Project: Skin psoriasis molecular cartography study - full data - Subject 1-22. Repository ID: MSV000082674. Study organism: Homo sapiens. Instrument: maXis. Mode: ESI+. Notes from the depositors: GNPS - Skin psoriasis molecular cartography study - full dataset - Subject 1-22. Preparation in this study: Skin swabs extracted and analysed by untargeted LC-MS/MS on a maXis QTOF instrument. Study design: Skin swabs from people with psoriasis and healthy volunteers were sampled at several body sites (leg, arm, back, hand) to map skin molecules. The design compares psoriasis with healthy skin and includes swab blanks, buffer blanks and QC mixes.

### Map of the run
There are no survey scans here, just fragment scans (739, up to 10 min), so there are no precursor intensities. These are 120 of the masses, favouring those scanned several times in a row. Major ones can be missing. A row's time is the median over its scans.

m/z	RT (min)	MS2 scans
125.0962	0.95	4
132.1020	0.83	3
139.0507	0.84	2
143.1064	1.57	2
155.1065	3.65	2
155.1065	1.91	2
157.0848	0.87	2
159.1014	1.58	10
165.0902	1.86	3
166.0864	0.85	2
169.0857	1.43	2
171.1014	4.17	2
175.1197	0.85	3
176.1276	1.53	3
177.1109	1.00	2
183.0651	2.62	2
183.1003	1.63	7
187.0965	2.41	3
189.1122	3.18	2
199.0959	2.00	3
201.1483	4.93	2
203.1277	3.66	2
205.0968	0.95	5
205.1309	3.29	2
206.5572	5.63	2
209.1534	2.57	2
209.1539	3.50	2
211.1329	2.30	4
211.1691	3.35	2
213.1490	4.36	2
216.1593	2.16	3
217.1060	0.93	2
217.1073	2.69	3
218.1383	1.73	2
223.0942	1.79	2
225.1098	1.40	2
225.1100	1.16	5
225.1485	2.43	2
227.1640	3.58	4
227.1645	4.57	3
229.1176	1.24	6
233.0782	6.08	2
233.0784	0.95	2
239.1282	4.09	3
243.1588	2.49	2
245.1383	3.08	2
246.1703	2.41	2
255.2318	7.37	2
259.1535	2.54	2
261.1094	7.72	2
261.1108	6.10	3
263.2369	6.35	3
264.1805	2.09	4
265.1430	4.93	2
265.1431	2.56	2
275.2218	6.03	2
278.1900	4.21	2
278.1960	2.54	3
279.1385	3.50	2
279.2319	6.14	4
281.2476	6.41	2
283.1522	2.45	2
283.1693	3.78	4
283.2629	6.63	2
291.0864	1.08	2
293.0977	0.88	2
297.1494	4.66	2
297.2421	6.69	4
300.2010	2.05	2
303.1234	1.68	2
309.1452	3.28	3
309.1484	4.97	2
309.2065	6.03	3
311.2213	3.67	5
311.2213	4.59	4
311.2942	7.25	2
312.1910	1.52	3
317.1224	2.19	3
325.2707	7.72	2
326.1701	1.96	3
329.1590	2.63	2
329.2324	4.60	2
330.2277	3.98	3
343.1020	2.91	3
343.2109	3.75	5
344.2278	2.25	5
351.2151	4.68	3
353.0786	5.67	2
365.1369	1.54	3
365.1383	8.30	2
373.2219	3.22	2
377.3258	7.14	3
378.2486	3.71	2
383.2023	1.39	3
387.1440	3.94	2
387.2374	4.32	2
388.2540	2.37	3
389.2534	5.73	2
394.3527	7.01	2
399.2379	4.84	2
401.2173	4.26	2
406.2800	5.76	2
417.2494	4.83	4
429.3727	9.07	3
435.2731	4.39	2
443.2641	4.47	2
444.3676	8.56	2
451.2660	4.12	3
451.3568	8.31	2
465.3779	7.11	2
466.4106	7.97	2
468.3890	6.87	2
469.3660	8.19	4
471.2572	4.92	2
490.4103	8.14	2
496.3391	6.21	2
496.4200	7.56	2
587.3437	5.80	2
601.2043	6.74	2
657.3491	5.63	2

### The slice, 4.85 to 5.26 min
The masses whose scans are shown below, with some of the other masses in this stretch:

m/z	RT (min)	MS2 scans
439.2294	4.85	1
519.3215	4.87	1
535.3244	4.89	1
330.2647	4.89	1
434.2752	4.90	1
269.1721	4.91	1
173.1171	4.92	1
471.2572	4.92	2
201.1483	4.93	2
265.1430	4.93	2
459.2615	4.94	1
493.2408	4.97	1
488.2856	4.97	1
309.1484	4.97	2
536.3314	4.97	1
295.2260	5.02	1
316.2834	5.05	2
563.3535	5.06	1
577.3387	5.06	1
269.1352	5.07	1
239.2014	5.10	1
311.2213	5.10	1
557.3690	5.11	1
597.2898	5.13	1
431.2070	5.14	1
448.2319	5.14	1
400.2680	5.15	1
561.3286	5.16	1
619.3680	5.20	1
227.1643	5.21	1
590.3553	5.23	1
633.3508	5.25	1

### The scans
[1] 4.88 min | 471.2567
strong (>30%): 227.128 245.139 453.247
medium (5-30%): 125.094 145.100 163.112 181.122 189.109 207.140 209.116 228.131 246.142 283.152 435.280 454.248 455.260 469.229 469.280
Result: Best ion formula, uncertain: C24H39O9+.
Fragment ions: m/z 163.112 C11H15O+; m/z 181.122 C11H17O2+; m/z 209.116 C12H17O3+; m/z 227.128 C12H19O4+; m/z 245.139 C12H21O5+; m/z 283.152 C15H23O5+ loss of C9H16O4; m/z 453.247 C24H37O8+ loss of H2O

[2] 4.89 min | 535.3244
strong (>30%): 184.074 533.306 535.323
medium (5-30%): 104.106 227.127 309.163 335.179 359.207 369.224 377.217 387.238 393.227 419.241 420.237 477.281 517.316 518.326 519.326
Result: Neutral losses: H2O to 517.316. By mass alone: 104.106 C5H14NO+. Often a marker: 104.106 (choline); isomers are possible.

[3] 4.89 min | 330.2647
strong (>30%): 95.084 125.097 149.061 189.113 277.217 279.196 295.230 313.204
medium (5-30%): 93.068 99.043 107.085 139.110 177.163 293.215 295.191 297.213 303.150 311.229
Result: Best ion formula, uncertain: C18H36NO4+.

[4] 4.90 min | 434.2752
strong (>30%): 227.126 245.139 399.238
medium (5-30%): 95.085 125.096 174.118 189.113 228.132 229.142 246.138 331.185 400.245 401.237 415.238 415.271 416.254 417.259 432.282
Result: Best ion formula, uncertain: C21H40NO8+.
Fragment ions: m/z 95.085 C7H11+; m/z 125.096 C8H13O+; m/z 189.113 C9H17O4+; m/z 227.126 C12H19O4+; m/z 229.142 C12H21O4+; m/z 245.139 C12H21O5+ loss of C9H19NO3; m/z 399.238 C21H35O7+ loss of H2O + NH3; m/z 400.245 C21H36O7+•

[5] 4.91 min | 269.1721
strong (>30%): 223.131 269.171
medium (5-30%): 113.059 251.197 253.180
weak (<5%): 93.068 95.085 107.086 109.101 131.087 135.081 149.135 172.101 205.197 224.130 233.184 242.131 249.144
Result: Best ion formula, uncertain: C13H26NaO4+.
Fragment ions: m/z 95.085 C7H11+; m/z 107.086 C8H11+; m/z 109.101 C8H13+; m/z 113.059 C6H9O2+; m/z 135.081 C9H11O+; m/z 223.131 C11H20NaO3+ loss of C2H6O; m/z 269.171 C13H26NaO4+ precursor

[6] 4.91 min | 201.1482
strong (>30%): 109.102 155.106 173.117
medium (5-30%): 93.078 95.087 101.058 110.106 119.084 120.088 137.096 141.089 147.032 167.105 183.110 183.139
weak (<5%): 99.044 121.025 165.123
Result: C11H21O3+; most likely C11H20O3 as [M+H]+. No structure assigned.
Fragment ions: m/z 99.044 C5H7O2+ loss of C6H14O; m/z 109.102 C8H13+ loss of C3H8O3; m/z 119.084 C9H11+; m/z 137.096 C9H13O+; m/z 155.106 C9H15O2+ loss of C2H6O; m/z 173.117 C9H17O3+ loss of C2H4; m/z 183.139 C11H19O2+ loss of H2O

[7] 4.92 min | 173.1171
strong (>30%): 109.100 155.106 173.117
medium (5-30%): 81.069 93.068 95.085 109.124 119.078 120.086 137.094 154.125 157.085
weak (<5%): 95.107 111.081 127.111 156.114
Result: C9H17O3+; most likely C9H16O3 as [M+H]+. No structure assigned.
Fragment ions: m/z 81.069 C6H9+ loss of C3H8O3; m/z 95.085 C7H11+ loss of C2H6O3; m/z 109.100 C8H13+ loss of CH2O2 + H2O; m/z 111.081 C7H11O+ loss of C2H6O2; m/z 127.111 C8H15O+ loss of CH2O2; m/z 155.106 C9H15O2+ loss of H2O; m/z 157.085 C8H13O3+ loss of CH4; m/z 173.117 C9H17O3+ precursor

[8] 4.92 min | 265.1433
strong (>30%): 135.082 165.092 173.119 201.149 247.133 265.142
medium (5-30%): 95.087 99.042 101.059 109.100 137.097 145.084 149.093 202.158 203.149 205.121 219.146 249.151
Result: The ion is C15H21O4+. A better scan would help confirm this.

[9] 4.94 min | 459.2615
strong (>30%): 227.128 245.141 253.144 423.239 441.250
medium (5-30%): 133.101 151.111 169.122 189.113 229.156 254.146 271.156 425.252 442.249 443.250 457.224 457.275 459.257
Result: Neutral losses: H2O to 441.250, 2 H2O to 423.239. By mass alone: 133.101 C10H13+. Tentative formulas, best first: C24H35N4O5+ 0.12.

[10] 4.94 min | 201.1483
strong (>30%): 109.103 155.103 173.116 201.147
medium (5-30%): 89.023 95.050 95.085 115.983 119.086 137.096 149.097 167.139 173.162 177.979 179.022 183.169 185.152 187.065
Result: C11H21O3+; most likely C11H20O3 as [M+H]+. No structure assigned.

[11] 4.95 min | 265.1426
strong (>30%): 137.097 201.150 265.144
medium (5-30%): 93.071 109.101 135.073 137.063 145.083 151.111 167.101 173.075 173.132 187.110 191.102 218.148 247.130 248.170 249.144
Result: C15H21O4+; most likely C15H20O4 as [M+H]+. No structure assigned.

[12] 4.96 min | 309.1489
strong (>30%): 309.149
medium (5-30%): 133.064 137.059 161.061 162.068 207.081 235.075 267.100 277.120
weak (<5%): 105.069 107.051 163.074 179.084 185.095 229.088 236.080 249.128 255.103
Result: C20H21O3+; most likely C20H20O3 as [M+H]+. No structure assigned.
Fragment ions: m/z 105.069 C8H9+; m/z 133.064 C9H9O+ loss of C11H12O2; m/z 137.059 C8H9O2+ loss of C12H12O; m/z 162.068 C10H10O2+•; m/z 185.095 C13H13O+ loss of C7H8O2; m/z 207.081 C15H11O+ loss of C5H10O2; m/z 235.075 C16H11O2+ loss of C4H10O; m/z 249.128 C18H17O+ loss of C2H4O2; m/z 267.100 C17H15O3+ loss of C3H6; m/z 277.120 C19H17O2+ loss of CH4O; m/z 309.149 C20H21O3+ precursor

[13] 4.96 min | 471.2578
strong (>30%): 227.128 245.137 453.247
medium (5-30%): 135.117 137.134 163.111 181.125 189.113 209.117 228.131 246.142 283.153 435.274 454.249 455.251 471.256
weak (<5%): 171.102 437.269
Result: Best ion formula, uncertain: C24H39O9+.
Fragment ions: m/z 135.117 C10H15+; m/z 137.134 C10H17+; m/z 163.111 C11H15O+; m/z 171.102 C9H15O3+; m/z 189.113 C9H17O4+; m/z 209.117 C12H17O3+; m/z 227.128 C12H19O4+; m/z 245.137 C12H21O5+; m/z 283.153 C15H23O5+ loss of C9H16O4; m/z 453.247 C24H37O8+ loss of H2O; m/z 471.256 C24H39O9+ precursor

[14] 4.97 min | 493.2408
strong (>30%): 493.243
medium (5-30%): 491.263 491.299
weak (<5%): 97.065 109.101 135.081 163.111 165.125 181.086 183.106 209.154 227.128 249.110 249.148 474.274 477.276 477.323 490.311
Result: By mass alone: 135.081 C9H11O+, 109.101 C8H13+.

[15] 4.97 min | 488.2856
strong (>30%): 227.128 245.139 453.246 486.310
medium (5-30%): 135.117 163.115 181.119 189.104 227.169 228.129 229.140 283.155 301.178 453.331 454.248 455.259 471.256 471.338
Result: Neutral losses: H2O + NH3 to 453.246. By mass alone: 135.117 C10H15+.

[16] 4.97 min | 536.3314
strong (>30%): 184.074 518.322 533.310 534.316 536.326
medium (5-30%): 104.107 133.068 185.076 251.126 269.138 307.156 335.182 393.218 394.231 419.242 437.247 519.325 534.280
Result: Neutral losses: H2O to 518.322. By mass alone: 104.107 C5H14NO+. Often a marker: 104.107 (choline); isomers are possible.

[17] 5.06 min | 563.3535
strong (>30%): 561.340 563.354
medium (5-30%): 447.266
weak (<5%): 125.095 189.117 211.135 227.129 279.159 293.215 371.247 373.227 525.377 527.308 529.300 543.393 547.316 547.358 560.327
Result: Unassigned.

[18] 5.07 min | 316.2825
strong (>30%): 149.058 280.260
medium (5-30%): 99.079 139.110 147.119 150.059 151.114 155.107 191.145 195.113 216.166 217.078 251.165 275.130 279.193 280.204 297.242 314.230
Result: Best ion formula, uncertain: C18H38NO3+. A better scan would help confirm this.

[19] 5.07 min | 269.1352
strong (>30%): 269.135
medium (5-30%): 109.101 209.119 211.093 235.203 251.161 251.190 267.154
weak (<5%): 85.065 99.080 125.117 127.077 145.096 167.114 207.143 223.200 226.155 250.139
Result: Best ion formula, uncertain: C12H22NaO5+. Another ion of the same compound would help confirm this.

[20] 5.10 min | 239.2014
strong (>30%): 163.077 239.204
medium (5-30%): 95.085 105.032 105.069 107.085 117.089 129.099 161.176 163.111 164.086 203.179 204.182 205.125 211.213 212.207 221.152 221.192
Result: Best ion formula, uncertain: C15H27O2+.

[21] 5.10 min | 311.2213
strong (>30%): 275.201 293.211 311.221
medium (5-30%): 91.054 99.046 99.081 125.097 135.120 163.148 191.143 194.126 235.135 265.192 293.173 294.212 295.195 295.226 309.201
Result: C18H31O4+; most likely C18H30O4 as [M+H]+. No structure assigned.

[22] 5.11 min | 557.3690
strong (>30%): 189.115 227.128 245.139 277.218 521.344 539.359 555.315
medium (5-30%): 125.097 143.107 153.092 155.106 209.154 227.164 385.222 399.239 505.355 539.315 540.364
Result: Neutral losses: H2O to 539.359. By mass alone: 143.107 C8H15O2+, 125.097 C8H13O+.

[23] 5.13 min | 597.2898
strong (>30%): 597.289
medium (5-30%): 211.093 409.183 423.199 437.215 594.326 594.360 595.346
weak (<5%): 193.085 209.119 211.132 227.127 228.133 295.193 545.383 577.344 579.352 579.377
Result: Best ion formula, uncertain: C28H46NaO12+. Another ion of the same compound would help confirm this.

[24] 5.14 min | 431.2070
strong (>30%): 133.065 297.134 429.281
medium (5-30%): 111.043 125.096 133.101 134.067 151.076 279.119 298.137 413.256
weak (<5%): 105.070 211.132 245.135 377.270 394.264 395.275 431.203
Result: Best ion formula, uncertain: C24H31O7+.
Fragment ions: m/z 105.070 C8H9+; m/z 111.043 C6H7O2+; m/z 125.096 C8H13O+; m/z 133.065 C9H9O+; m/z 133.101 C10H13+; m/z 151.076 C9H11O2+; m/z 211.132 C12H19O3+; m/z 297.134 C15H21O6+ loss of C9H10O; m/z 431.203 C24H31O7+ precursor

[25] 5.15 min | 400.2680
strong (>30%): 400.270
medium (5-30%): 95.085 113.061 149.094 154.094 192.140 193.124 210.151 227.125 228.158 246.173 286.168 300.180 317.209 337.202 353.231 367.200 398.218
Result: Best ion formula, uncertain: C21H38NO6+.

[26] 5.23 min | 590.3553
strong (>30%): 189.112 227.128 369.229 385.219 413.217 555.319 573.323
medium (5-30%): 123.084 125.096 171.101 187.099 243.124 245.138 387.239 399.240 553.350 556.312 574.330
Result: The ion is C29H52NO11+.
Fragment ions: m/z 125.096 C8H13O+; m/z 171.101 C9H15O3+; m/z 187.099 C12H13NO+•; m/z 189.112 C9H17O4+; m/z 227.128 C12H19O4+; m/z 243.124 C12H19O5+; m/z 245.138 C12H21O5+; m/z 369.229 C20H33O6+; m/z 385.219 C20H33O7+; m/z 387.239 C20H35O7+; m/z 399.240 C21H35O7+ loss of C8H17NO4; m/z 413.217 C21H33O8+ loss of C8H19NO3; m/z 555.319 C29H47O10+ loss of H2O + NH3; m/z 556.312 C28H46NO10+; m/z 573.323 C29H49O11+ loss of NH3; m/z 574.330 C29H50O11+•

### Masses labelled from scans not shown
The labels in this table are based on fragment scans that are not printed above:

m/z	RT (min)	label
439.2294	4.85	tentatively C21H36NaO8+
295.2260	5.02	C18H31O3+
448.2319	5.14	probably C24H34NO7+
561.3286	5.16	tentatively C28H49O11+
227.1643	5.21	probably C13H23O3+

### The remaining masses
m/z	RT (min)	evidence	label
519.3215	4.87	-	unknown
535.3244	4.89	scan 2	unknown
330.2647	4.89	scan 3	tentatively C18H36NO4+
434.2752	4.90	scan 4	tentatively C21H40NO8+
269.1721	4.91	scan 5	tentatively C13H26NaO4+
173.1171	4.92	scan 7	probably C9H16O3 [M+H]+
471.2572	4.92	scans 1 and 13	tentatively C24H39O9+
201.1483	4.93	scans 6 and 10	probably C11H20O3 [M+H]+
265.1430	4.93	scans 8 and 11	probably C15H20O4 [M+H]+
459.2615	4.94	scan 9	unknown
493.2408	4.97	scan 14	unknown
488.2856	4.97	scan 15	unknown
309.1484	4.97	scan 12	probably C20H20O3 [M+H]+
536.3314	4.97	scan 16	unknown
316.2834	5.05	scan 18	tentatively C18H38NO3+
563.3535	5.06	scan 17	unknown
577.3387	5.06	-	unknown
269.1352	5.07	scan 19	tentatively C12H22NaO5+
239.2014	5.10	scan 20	tentatively C15H27O2+
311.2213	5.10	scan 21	probably C18H30O4 [M+H]+
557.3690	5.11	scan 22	unknown
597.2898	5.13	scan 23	tentatively C28H46NaO12+
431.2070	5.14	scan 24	tentatively C24H31O7+
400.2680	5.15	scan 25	tentatively C21H38NO6+
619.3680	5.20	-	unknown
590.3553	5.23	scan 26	C29H52NO11+
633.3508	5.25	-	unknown